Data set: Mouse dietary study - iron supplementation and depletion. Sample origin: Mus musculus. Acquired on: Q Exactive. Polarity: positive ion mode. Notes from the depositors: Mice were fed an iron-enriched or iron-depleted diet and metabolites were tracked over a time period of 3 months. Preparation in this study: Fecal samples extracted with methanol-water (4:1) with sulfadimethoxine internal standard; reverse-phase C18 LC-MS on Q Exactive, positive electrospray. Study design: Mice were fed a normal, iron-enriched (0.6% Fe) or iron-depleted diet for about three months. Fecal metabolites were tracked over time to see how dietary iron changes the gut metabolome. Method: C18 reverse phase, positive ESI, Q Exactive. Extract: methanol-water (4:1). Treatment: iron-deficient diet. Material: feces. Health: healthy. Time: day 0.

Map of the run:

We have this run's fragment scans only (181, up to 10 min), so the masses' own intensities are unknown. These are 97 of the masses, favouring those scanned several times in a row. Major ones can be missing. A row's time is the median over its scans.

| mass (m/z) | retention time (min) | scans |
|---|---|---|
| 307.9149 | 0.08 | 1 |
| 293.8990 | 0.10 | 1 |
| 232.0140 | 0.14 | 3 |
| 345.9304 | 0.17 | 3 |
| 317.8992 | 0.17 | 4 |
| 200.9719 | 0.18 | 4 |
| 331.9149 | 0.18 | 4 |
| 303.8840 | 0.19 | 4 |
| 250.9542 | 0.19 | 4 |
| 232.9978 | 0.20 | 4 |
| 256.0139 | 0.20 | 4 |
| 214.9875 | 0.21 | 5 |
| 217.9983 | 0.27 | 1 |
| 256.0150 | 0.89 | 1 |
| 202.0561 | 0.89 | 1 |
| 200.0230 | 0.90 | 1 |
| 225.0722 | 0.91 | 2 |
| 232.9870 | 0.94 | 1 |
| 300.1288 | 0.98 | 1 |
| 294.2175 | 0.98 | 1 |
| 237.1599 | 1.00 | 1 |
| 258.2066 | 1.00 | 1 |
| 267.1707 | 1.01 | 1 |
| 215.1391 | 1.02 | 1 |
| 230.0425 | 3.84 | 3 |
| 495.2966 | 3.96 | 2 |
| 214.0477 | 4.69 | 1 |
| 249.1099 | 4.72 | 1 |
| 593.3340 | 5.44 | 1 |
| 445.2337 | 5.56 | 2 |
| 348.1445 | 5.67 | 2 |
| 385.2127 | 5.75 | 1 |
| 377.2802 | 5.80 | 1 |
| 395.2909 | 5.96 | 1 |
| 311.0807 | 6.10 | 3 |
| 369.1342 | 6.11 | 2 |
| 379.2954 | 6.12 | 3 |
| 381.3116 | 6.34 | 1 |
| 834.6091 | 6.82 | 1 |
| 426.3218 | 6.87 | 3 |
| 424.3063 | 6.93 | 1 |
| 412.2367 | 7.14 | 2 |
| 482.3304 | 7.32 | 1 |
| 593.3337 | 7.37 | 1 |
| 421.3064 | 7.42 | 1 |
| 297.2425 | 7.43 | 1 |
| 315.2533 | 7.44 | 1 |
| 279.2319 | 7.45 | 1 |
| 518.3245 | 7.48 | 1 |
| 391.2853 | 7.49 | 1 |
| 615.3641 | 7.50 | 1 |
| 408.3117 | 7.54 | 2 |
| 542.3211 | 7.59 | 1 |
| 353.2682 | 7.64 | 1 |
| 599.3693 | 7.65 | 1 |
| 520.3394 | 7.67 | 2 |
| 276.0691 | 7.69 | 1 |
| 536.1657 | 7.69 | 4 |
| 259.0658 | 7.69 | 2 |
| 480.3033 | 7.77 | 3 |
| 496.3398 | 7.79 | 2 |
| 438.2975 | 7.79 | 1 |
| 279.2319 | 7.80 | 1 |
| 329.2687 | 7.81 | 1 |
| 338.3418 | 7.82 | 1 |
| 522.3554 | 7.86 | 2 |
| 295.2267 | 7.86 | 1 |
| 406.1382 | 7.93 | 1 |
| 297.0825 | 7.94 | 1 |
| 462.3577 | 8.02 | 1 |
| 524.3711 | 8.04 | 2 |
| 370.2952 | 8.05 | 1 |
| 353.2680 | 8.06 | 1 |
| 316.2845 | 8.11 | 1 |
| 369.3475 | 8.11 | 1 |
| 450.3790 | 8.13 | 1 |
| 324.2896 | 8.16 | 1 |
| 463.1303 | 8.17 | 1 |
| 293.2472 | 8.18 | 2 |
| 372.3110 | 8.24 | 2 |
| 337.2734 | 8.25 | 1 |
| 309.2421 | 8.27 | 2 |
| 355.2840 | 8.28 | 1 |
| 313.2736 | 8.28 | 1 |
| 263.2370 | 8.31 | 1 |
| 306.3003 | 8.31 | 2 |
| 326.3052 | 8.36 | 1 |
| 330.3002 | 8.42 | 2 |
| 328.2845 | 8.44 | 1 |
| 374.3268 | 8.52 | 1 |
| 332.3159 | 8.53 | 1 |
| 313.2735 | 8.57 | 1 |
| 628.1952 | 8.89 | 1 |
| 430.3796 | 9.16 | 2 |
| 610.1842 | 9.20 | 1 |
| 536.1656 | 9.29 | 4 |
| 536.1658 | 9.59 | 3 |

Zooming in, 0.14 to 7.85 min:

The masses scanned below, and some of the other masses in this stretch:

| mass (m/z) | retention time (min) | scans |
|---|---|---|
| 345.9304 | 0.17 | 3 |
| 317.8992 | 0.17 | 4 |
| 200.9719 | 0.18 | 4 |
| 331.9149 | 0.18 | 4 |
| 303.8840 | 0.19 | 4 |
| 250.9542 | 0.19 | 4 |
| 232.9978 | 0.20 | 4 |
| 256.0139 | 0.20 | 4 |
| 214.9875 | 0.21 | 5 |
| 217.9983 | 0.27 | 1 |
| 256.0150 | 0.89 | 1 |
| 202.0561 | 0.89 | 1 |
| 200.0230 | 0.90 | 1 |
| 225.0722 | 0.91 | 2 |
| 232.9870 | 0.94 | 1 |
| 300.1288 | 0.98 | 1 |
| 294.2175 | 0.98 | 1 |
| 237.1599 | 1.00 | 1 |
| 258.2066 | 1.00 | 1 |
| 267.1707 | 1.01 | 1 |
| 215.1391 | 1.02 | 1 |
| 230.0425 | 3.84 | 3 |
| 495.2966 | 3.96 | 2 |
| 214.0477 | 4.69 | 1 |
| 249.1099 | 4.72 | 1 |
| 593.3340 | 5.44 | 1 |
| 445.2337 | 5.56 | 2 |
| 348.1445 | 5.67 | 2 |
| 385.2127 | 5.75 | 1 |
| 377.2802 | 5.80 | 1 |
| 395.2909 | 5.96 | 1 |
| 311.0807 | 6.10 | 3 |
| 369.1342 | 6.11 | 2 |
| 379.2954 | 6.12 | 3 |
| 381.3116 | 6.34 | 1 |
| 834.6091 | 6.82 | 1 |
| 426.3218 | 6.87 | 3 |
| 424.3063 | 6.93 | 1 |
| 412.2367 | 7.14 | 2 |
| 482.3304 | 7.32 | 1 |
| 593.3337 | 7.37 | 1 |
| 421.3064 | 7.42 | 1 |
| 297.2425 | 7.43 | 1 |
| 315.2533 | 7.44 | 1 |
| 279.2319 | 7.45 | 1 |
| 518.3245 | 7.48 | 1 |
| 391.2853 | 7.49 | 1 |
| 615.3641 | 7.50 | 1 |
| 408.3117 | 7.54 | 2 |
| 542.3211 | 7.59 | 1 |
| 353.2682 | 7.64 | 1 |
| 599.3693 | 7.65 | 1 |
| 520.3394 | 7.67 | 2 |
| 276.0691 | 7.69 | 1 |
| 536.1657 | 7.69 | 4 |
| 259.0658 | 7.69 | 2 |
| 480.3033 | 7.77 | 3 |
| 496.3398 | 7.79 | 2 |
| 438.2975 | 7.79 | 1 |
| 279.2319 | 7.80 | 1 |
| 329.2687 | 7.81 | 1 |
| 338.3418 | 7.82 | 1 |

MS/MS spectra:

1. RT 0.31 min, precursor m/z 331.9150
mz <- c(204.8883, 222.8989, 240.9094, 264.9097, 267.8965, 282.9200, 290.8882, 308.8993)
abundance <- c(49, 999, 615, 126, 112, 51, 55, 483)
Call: Likely inorganic or metal-containing ion. (p = 0.80)

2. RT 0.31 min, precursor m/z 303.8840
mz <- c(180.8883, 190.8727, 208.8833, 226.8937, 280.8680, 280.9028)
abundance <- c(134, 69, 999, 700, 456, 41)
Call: Likely inorganic or metal-containing ion. (p = 0.80)

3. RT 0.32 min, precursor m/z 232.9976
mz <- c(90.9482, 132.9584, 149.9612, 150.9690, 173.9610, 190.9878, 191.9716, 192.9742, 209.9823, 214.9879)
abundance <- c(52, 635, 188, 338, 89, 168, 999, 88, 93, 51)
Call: Likely inorganic or metal-containing ion. (p = 0.80)

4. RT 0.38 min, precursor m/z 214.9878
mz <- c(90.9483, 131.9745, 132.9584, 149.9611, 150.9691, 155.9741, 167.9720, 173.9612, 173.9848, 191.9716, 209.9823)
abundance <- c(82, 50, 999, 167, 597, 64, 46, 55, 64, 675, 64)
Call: Likely inorganic or metal-containing ion. (p = 0.80)

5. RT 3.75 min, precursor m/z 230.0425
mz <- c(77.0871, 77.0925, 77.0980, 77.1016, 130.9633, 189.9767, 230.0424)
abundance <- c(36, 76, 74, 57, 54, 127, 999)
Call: Likely inorganic or metal-containing ion. A better scan would help confirm this. (p = 0.78)

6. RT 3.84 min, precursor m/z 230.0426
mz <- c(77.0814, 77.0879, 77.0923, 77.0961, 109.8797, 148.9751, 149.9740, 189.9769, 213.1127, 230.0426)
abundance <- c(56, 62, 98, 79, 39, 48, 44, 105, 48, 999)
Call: Likely inorganic or metal-containing ion. A better scan would help confirm this. (p = 0.78)

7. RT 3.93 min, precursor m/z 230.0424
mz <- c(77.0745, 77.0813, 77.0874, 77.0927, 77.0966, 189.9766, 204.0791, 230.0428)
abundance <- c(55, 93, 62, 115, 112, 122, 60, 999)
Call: Likely inorganic or metal-containing ion. A better scan would help confirm this. (p = 0.78)

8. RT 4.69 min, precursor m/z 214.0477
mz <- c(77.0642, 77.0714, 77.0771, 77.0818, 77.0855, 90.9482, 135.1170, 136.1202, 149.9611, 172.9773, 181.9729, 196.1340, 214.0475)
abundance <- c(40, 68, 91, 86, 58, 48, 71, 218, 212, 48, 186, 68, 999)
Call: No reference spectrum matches. Formula: undetermined. Low-mass fragments fit 77.0714 C2H9N2O+.

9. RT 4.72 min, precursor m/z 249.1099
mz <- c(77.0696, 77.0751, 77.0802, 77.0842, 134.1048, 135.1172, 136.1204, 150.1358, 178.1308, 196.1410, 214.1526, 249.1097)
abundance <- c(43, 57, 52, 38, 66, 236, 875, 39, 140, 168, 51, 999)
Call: Composition C12H18NaO4+; not identified further. This ion alone may not settle the call.

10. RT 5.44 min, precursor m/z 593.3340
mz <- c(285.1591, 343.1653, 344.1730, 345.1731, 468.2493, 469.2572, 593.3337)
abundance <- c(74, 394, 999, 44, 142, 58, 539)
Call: Likely formula C33H44N4O6 ([M+H]+, ion C33H45N4O6+). (p = 0.74).
Ranked candidates for C33H44N4O6 [M+H]+: 0.16 CCC1=C(C)C(Cc2[nH]c(C=C3N=C(CC4NC(=O)C(C)C4CC)C(C)=C3CCC(=O)O)c(CCC(=O)O)c2C)NC1=O (in silico); 0.84 something else
Fragment ions: 285.1591 C17H21N2O2+; 343.1653 C19H23N2O4+; 344.1730 C19H24N2O4+•; 468.2493 C26H34N3O5+; 593.3337 C33H45N4O6+ (precursor)

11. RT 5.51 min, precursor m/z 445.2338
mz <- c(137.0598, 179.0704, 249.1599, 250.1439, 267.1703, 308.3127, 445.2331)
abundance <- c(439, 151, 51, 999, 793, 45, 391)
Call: Tentatively JBIR-94, COc1cc(CCC(=O)NCCCCNC(=O)CCc2ccc(O)c(OC)c2)ccc1O (C24H32N2O6, [M+H]+). (p = 0.67). Class: Phenols.
Ranked candidates for C24H32N2O6 [M+H]+: 0.67 JBIR-94, COc1cc(CCC(=O)NCCCCNC(=O)CCc2ccc(O)c(OC)c2)ccc1O; 0.33 something else
Fragment ions: 137.0598 C8H9O2+; 179.0704 C10H11O3+; 249.1599 C14H21N2O2+; 250.1439 C14H20NO3+; 267.1703 C14H23N2O3+; 445.2331 C24H33N2O6+ (precursor)

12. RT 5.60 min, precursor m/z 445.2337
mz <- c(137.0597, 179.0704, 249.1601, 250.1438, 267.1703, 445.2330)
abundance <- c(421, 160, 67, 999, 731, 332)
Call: Tentatively JBIR-94, COc1cc(CCC(=O)NCCCCNC(=O)CCc2ccc(O)c(OC)c2)ccc1O (C24H32N2O6, [M+H]+). (p = 0.67). Class: Phenols.
Ranked candidates for C24H32N2O6 [M+H]+: 0.67 JBIR-94, COc1cc(CCC(=O)NCCCCNC(=O)CCc2ccc(O)c(OC)c2)ccc1O; 0.33 something else
Fragment ions: 137.0597 C8H9O2+; 179.0704 C10H11O3+; 249.1601 C14H21N2O2+; 250.1438 C14H20NO3+; 267.1703 C14H23N2O3+; 445.2330 C24H33N2O6+ (precursor)

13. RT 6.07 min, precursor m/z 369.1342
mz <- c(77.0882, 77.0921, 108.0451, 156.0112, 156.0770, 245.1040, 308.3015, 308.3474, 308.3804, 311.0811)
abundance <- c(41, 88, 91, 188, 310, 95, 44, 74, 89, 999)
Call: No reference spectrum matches. Tentative formulas, best first: C14H21N6O4S+ 0.20. Low-mass fragments fit 156.0770 C6H10N3O2+, 108.0451 C6H6NO+.

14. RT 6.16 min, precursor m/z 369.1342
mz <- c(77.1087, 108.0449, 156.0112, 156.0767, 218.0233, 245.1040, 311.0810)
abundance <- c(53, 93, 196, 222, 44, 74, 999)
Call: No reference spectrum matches. Tentative formulas, best first: C14H21N6O4S+ 0.34. Low-mass fragments fit 156.0767 C6H10N3O2+, 108.0449 C6H6NO+.

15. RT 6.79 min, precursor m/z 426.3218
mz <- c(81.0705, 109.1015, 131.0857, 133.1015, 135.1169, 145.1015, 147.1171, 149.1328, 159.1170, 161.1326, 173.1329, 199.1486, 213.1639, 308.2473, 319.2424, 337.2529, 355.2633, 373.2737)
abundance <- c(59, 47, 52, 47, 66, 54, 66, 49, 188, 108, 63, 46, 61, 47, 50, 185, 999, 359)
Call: [M+NH4]+ of C24H40O5, probably Muricholic acid, CC(CCC(=O)O)C1CCC2C3C(O)C(O)C4CC(O)CCC4(C)C3CCC12C. (p = 0.72). Class: Steroids and steroid derivatives.
Ranked candidates for C24H40O5 [M+NH4]+: 0.72 Muricholic acid, CC(CCC(=O)O)C1CCC2C3C(O)C(O)C4CC(O)CCC4(C)C3CCC12C; 0.05 CC(CCC(=O)O)C1CCC2C3C(O)CC4CC(O)CCC4(C)C3C(O)CC12C; 0.23 something else
Fragment ions: 81.0705 C6H9+; 109.1015 C8H13+; 131.0857 C10H11+; 133.1015 C10H13+; 135.1169 C10H15+; 145.1015 C11H13+; 147.1171 C11H15+; 149.1328 C11H17+; 159.1170 C12H15+; 161.1326 C12H17+; 173.1329 C13H17+; 199.1486 C15H19+; 213.1639 C16H21+; 337.2529 C24H33O+; 355.2633 C24H35O2+; 373.2737 C24H37O3+ loss of 2 H2O + NH3

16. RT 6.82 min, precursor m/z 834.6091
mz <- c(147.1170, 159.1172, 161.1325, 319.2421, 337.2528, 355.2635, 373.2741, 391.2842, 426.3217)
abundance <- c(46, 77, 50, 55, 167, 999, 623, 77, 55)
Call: Elutes with scan 15, and together they fit one molecule, C24H40O5, as [M+NH4]+ there and [2M+NH4]+ here. The ion is then C48H84NO10+.
Fragment ions: 147.1170 C11H15+; 159.1172 C12H15+; 161.1325 C12H17+; 319.2421 C24H31+; 337.2528 C24H33O+; 355.2635 C24H35O2+; 373.2741 C24H37O3+; 391.2842 C24H39O4+; 426.3217 C24H44NO5+

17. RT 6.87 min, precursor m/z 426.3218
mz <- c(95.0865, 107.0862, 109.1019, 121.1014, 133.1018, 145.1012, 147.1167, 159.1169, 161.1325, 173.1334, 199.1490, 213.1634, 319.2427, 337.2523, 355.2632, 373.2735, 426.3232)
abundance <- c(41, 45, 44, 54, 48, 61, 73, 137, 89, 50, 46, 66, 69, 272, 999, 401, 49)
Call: [M+NH4]+ of C24H40O5, probably Muricholic acid, CC(CCC(=O)O)C1CCC2C3C(O)C(O)C4CC(O)CCC4(C)C3CCC12C. (p = 0.72). Class: Steroids and steroid derivatives.
Ranked candidates for C24H40O5 [M+NH4]+: 0.72 Muricholic acid, CC(CCC(=O)O)C1CCC2C3C(O)C(O)C4CC(O)CCC4(C)C3CCC12C; 0.05 CC(CCC(=O)O)C1CCC2C3C(O)CC4CC(O)CCC4(C)C3C(O)CC12C; 0.23 something else
Fragment ions: 95.0865 C7H11+; 107.0862 C8H11+; 109.1019 C8H13+; 121.1014 C9H13+; 133.1018 C10H13+; 145.1012 C11H13+; 147.1167 C11H15+; 159.1169 C12H15+; 161.1325 C12H17+; 173.1334 C13H17+; 199.1490 C15H19+; 213.1634 C16H21+; 337.2523 C24H33O+; 355.2632 C24H35O2+; 373.2735 C24H37O3+ loss of 2 H2O + NH3; 426.3232 C24H44NO5+ (precursor)

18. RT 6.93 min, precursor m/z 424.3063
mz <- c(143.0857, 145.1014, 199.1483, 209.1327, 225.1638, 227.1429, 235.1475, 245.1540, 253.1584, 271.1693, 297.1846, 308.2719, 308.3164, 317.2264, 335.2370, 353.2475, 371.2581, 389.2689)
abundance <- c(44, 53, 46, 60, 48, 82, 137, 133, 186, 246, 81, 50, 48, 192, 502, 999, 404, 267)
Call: Tentatively 7-Ketodeoxycholic acid, CC(CCC(=O)O)C1CCC2C3C(=O)CC4CC(O)CCC4(C)C3CC(O)C12C (C24H38O5, [M+NH4]+). (p = 0.65). Class: Steroids and steroid derivatives.
Ranked candidates for C24H38O5 [M+NH4]+: 0.65 7-Ketodeoxycholic acid, CC(CCC(=O)O)C1CCC2C3C(=O)CC4CC(O)CCC4(C)C3CC(O)C12C; 0.35 something else
Fragment ions: 143.0857 C11H11+; 145.1014 C11H13+; 199.1483 C15H19+; 209.1327 C16H17+; 225.1638 C17H21+; 227.1429 C16H19O+; 335.2370 C24H31O+; 353.2475 C24H33O2+; 371.2581 C24H35O3+ loss of 2 H2O + NH3; 389.2689 C24H37O4+ loss of H2O + NH3

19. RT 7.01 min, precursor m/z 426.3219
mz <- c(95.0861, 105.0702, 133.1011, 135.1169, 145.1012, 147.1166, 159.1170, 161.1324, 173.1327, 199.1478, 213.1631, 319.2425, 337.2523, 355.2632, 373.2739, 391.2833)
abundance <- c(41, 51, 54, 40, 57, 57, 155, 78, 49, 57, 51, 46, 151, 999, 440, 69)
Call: [M+NH4]+ of C24H40O5, probably Muricholic acid, CC(CCC(=O)O)C1CCC2C3C(O)C(O)C4CC(O)CCC4(C)C3CCC12C. (p = 0.73). Class: Steroids and steroid derivatives.
Ranked candidates for C24H40O5 [M+NH4]+: 0.73 Muricholic acid, CC(CCC(=O)O)C1CCC2C3C(O)C(O)C4CC(O)CCC4(C)C3CCC12C; 0.05 CC(CCC(=O)O)C1CCC2C3C(O)CC4CC(O)CCC4(C)C3C(O)CC12C; 0.22 something else
Fragment ions: 95.0861 C7H11+; 105.0702 C8H9+; 133.1011 C10H13+; 135.1169 C10H15+; 145.1012 C11H13+; 147.1166 C11H15+; 159.1170 C12H15+; 161.1324 C12H17+; 173.1327 C13H17+; 199.1478 C15H19+; 337.2523 C24H33O+; 355.2632 C24H35O2+; 373.2739 C24H37O3+ loss of 2 H2O + NH3

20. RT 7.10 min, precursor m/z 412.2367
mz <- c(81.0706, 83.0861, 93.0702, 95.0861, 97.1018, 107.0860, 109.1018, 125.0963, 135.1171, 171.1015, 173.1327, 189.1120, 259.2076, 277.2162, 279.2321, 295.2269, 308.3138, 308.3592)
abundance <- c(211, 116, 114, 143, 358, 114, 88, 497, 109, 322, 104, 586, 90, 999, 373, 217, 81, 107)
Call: Ion formula probably C18H38NO7S+. (p = 0.72).
Fragment ions: 81.0706 C6H9+; 83.0861 C6H11+; 93.0702 C7H9+; 95.0861 C7H11+; 97.1018 C7H13+; 107.0860 C8H11+; 109.1018 C8H13+; 125.0963 C8H13O+; 135.1171 C10H15+; 171.1015 C9H15O3+; 173.1327 C13H17+; 189.1120 C9H17O4+

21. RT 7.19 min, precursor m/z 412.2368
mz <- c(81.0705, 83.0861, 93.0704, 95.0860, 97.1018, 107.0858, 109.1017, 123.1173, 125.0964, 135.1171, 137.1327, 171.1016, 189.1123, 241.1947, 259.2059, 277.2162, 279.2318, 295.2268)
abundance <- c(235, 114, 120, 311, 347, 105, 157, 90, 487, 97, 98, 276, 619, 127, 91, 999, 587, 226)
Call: Ion formula probably C18H38NO7S+. (p = 0.72).
Fragment ions: 81.0705 C6H9+; 83.0861 C6H11+; 93.0704 C7H9+; 95.0860 C7H11+; 97.1018 C7H13+; 107.0858 C8H11+; 109.1017 C8H13+; 123.1173 C9H15+; 125.0964 C8H13O+; 135.1171 C10H15+; 137.1327 C10H17+; 171.1016 C9H15O3+; 189.1123 C9H17O4+

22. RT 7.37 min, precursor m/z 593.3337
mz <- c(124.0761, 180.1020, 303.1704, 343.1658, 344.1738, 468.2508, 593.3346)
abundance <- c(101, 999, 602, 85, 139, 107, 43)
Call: [M+H]+ of C33H44N4O6, probably Urobilinogen, CCC1=C(C)C(Cc2[nH]c(Cc3[nH]c(CC4NC(=O)C(C)=C4CC)c(C)c3CCC(=O)O)c(CCC(=O)O)c2C)NC1=O. (p = 0.70).
Ranked candidates for C33H44N4O6 [M+H]+: 0.70 Urobilinogen, CCC1=C(C)C(Cc2[nH]c(Cc3[nH]c(CC4NC(=O)C(C)=C4CC)c(C)c3CCC(=O)O)c(CCC(=O)O)c2C)NC1=O; 0.06 CCC1=C(C)C(Cc2[nH]c(Cc3[nH]c(CC4NC(=O)C(CC)=C4C)c(C)c3CCC(=O)O)c(CCC(=O)O)c2C)NC1=O; 0.24 something else
Fragment ions: 124.0761 C7H10NO+; 180.1020 C10H14NO2+; 303.1704 C17H23N2O3+; 343.1658 C19H23N2O4+; 344.1738 C19H24N2O4+•; 468.2508 C26H34N3O5+; 593.3346 C33H45N4O6+ (precursor)

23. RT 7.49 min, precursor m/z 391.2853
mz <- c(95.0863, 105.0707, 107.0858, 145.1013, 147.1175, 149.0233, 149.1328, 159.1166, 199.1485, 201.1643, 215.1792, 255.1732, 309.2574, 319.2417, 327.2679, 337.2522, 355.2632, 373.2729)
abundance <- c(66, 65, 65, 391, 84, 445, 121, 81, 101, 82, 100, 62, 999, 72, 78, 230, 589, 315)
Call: [M+H]+ of 12-Ketolithocholic acid (C24H38O4); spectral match. CC(CCC(=O)O)C1CCC2C3CCC4CC(O)CCC4(C)C3CC(=O)C12C. Class: Steroids and steroid derivatives.
Fragment ions: 95.0863 C7H11+; 105.0707 C8H9+; 107.0858 C8H11+; 145.1013 C11H13+; 147.1175 C11H15+; 149.0233 C8H5O3+; 149.1328 C11H17+; 159.1166 C12H15+; 199.1485 C15H19+; 201.1643 C15H21+; 215.1792 C16H23+; 309.2574 C23H33+; 319.2417 C24H31+; 327.2679 C23H35O+ loss of CH2O2 + H2O; 337.2522 C24H33O+ loss of 3 H2O; 355.2632 C24H35O2+ loss of 2 H2O; 373.2729 C24H37O3+ loss of H2O

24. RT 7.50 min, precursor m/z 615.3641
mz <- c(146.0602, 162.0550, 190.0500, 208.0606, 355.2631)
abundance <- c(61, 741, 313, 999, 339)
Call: Ion formula probably C34H51N2O8+. (p = 0.65). Class: Steroids and steroid derivatives.
Fragment ions: 146.0602 C9H8NO+; 162.0550 C9H8NO2+; 190.0500 C10H8NO3+; 208.0606 C10H10NO4+; 355.2631 C24H35O2+

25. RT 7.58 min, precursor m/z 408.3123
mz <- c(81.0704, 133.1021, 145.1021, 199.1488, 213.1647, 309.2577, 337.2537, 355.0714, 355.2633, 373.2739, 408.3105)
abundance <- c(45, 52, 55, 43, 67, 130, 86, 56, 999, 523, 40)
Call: Appears at about the same time as scan 23, and the two masses fit one molecule, C24H38O4, as [M+H]+ there and [M+NH4]+ here. From this scan alone: Tentatively 7alpha-hydroxy-3-oxo-5beta-cholan-24-oate, CC(CCC(=O)O)C1CCC2C3C(O)CC4CC(=O)CCC4(C)C3CCC12C or a related isomer (C24H38O4, [M+NH4]+). (p = 0.66). Class: Steroids and steroid derivatives.
Fragment ions: 81.0704 C6H9+; 133.1021 C10H13+; 145.1021 C11H13+; 199.1488 C15H19+; 213.1647 C16H21+; 309.2577 C23H33+; 337.2537 C24H33O+; 355.2633 C24H35O2+ loss of 2 H2O + NH3; 373.2739 C24H37O3+ loss of H2O + NH3; 408.3105 C24H42NO4+ (precursor)

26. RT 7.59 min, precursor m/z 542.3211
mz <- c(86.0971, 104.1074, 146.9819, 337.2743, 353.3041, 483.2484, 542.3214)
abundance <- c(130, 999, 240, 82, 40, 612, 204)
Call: Likely formula C26H50NO7P ([M+Na]+, ion C26H50NNaO7P+). (p = 0.94).
Fragment ions: 86.0971 C5H12N+; 104.1074 C5H14NO+; 146.9819 C2H5NaO4P+; 337.2743 C21H37O3+; 353.3041 C20H42NaO3+; 483.2484 C23H41NaO7P+ loss of C3H9N; 542.3214 C26H50NNaO7P+ (precursor)

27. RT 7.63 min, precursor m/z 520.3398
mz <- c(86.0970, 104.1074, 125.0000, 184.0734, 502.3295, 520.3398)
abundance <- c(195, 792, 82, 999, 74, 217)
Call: Appears at about the same time as scan 26, and the two masses fit one molecule, C26H50NO7P, as [M+Na]+ there and [M+H]+ here. [M+H]+ of LPC 18:2, C26H50NO7P (rule-based lipid annotation). The chain is known only by its carbons and double bonds.
Fragment ions: 86.0970 C5H12N+; 104.1074 C5H14NO+; 125.0000 C2H6O4P+; 184.0734 C5H15NO4P+; 502.3295 C26H49NO6P+ loss of H2O; 520.3398 C26H51NO7P+ (precursor)

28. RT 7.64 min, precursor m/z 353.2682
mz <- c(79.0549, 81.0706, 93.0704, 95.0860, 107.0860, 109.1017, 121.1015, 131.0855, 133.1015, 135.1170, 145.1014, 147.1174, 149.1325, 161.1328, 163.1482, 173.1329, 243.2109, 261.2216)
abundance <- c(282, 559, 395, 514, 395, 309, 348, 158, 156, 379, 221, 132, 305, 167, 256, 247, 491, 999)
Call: Tentatively the lipid MG 18:3 (C21H36O4, [M+H]+). (p = 0.57).
Fragment ions: 79.0549 C6H7+; 81.0706 C6H9+; 93.0704 C7H9+; 95.0860 C7H11+; 107.0860 C8H11+; 109.1017 C8H13+; 121.1015 C9H13+; 131.0855 C10H11+; 133.1015 C10H13+; 135.1170 C10H15+; 145.1014 C11H13+; 147.1174 C11H15+; 149.1325 C11H17+; 161.1328 C12H17+; 163.1482 C12H19+; 173.1329 C13H17+; 243.2109 C18H27+; 261.2216 C18H29O+ loss of C3H8O3

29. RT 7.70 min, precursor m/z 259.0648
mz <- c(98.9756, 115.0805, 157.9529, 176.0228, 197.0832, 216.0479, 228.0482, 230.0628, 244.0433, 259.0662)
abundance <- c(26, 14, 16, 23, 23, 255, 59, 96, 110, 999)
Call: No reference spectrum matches. Tentative formulas, best first: C13H17Cl2O+ 0.30.

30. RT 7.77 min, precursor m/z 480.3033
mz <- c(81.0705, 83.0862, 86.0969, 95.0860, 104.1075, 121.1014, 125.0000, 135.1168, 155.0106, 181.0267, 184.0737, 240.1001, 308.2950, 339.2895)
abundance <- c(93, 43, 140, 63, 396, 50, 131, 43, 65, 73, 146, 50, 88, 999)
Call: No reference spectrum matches. Formula: undetermined. Low-mass fragments fit 121.1014 C9H13+, 104.1075 C5H14NO+, 95.0860 C7H11+, 86.0969 C5H12N+, 81.0705 C6H9+. Possible markers: 104.1075 (choline).

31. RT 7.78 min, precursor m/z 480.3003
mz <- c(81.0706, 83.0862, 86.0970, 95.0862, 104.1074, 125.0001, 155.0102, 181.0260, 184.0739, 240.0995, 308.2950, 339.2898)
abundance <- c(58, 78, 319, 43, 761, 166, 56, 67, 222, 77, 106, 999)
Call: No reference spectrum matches. Tentative formulas, best first: C23H48NO5P2+ 0.12. Low-mass fragments fit 104.1074 C5H14NO+, 86.0970 C5H12N+, 83.0862 C6H11+, 81.0706 C6H9+. Possible markers: 104.1074 (choline).

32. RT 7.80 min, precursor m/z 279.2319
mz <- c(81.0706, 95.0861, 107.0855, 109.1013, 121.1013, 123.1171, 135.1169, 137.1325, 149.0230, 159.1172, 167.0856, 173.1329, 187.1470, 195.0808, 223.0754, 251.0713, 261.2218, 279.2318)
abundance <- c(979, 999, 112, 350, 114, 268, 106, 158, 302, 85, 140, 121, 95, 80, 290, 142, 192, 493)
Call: Probably FA 18:3, C18H30O2, as [M+H]+. (p = 0.79).
Fragment ions: 81.0706 C6H9+; 95.0861 C7H11+; 107.0855 C8H11+; 109.1013 C8H13+; 121.1013 C9H13+; 123.1171 C9H15+; 135.1169 C10H15+; 137.1325 C10H17+; 261.2218 C18H29O+ loss of H2O; 279.2318 C18H31O2+ (precursor)

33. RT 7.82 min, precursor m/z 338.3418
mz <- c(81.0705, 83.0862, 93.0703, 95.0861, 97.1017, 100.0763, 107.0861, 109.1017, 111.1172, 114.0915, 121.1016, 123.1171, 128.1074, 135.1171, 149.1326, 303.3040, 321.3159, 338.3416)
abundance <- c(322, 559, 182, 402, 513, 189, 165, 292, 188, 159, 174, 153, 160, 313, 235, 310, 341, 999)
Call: Likely formula C22H43NO ([M+H]+, ion C22H44NO+). (p = 0.96).
Fragment ions: 81.0705 C6H9+; 83.0862 C6H11+; 93.0703 C7H9+; 95.0861 C7H11+; 97.1017 C7H13+; 100.0763 C5H10NO+; 107.0861 C8H11+; 109.1017 C8H13+; 111.1172 C8H15+; 114.0915 C6H12NO+; 121.1016 C9H13+; 123.1171 C9H15+; 128.1074 C7H14NO+; 135.1171 C10H15+; 149.1326 C11H17+; 303.3040 C22H39+ loss of H2O + NH3; 321.3159 C22H41O+ loss of NH3; 338.3416 C22H44NO+ (precursor)

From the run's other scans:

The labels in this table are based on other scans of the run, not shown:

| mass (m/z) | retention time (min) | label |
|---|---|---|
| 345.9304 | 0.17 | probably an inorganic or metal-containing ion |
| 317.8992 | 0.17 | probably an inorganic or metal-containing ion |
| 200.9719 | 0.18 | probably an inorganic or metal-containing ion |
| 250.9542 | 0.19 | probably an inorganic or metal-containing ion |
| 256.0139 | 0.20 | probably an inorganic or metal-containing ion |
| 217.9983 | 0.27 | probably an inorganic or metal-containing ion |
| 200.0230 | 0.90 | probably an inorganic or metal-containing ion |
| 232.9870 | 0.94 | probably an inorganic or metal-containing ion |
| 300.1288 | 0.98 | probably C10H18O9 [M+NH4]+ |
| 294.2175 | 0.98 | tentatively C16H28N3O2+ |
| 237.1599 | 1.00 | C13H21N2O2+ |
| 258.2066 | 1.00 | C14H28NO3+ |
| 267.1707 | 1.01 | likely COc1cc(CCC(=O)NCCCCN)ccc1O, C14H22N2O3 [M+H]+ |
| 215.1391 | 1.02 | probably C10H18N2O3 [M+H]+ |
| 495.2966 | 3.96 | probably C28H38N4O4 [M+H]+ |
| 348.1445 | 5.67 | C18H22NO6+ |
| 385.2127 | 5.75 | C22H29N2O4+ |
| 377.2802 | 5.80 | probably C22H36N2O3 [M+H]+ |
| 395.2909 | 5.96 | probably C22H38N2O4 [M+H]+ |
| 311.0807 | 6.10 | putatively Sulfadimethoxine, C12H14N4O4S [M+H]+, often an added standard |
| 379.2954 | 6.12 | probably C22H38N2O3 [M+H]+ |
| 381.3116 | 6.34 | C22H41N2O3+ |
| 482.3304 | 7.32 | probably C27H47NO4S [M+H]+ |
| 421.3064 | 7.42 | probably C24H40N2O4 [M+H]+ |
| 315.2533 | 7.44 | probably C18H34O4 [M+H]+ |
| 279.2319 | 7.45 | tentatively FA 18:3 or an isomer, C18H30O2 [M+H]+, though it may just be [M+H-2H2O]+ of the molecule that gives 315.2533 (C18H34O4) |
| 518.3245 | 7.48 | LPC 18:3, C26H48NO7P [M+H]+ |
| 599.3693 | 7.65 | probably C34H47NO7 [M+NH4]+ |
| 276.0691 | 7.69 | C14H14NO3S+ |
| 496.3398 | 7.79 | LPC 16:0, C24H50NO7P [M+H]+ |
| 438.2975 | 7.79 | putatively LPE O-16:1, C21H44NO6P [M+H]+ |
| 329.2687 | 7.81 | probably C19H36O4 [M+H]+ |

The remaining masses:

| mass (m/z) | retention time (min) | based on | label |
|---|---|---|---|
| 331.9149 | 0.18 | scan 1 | probably an inorganic or metal-containing ion |
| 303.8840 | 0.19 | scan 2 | probably an inorganic or metal-containing ion |
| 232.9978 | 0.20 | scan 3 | probably an inorganic or metal-containing ion |
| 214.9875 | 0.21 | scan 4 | probably an inorganic or metal-containing ion |
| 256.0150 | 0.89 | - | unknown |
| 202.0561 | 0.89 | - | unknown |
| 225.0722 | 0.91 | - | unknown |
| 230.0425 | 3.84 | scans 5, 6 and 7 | probably an inorganic or metal-containing ion |
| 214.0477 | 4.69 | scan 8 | unknown |
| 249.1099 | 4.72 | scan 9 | probably C12H18NaO4+ |
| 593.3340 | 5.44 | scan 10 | probably C33H44N4O6 [M+H]+ |
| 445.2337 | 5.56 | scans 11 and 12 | tentatively JBIR-94, C24H32N2O6 [M+H]+ |
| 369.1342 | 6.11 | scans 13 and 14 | unknown |
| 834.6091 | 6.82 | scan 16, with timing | probably [2M+NH4]+ of the molecule that gives 426.3218 (likely Muricholic acid) |
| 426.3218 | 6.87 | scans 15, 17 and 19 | likely Muricholic acid, C24H40O5 [M+NH4]+ |
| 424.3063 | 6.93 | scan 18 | tentatively 7-Ketodeoxycholic acid, C24H38O5 [M+NH4]+ |
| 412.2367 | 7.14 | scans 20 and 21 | tentatively C18H38NO7S+ |
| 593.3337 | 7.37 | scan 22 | likely Urobilinogen, C33H44N4O6 [M+H]+ |
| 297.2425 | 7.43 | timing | probably [M+H-H2O]+ of the molecule that gives 315.2533 (C18H34O4) |
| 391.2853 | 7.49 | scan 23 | putatively 12-Ketolithocholic acid, C24H38O4 [M+H]+ |
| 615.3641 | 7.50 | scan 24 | tentatively C34H51N2O8+ |
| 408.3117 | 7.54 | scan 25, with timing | tentatively 7alpha-hydroxy-3-oxo-5beta-cholan-24-oate or an isomer, C24H38O4 [M+NH4]+, though it may just be [M+NH4]+ of the molecule that gives 391.2853 (putatively 12-Ketolithocholic acid) |
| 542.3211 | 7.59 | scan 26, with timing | probably [M+Na]+ of the molecule that gives 520.3394 (LPC 18:2) |
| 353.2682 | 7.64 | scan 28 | tentatively MG 18:3, C21H36O4 [M+H]+ |
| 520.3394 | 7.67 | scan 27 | LPC 18:2, C26H50NO7P [M+H]+ |
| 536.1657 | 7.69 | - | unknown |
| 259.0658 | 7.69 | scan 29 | unknown |
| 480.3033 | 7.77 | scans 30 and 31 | unknown |
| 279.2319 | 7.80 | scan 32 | likely FA 18:3, C18H30O2 [M+H]+ |
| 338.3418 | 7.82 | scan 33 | probably C22H43NO [M+H]+ |

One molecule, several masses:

- At 6.87 min, 2 masses probably come from one molecule, likely Muricholic acid (C24H40O5): 426.3218 [M+NH4]+ and 834.6091 [2M+NH4]+.
- At 7.44 min, 2 masses probably come from one molecule, C18H34O4: 315.2533 [M+H]+ and 297.2425 [M+H-H2O]+.
- At 7.67 min, 2 masses probably come from one molecule, LPC 18:2 (C26H50NO7P): 520.3394 [M+H]+ and 542.3211 [M+Na]+.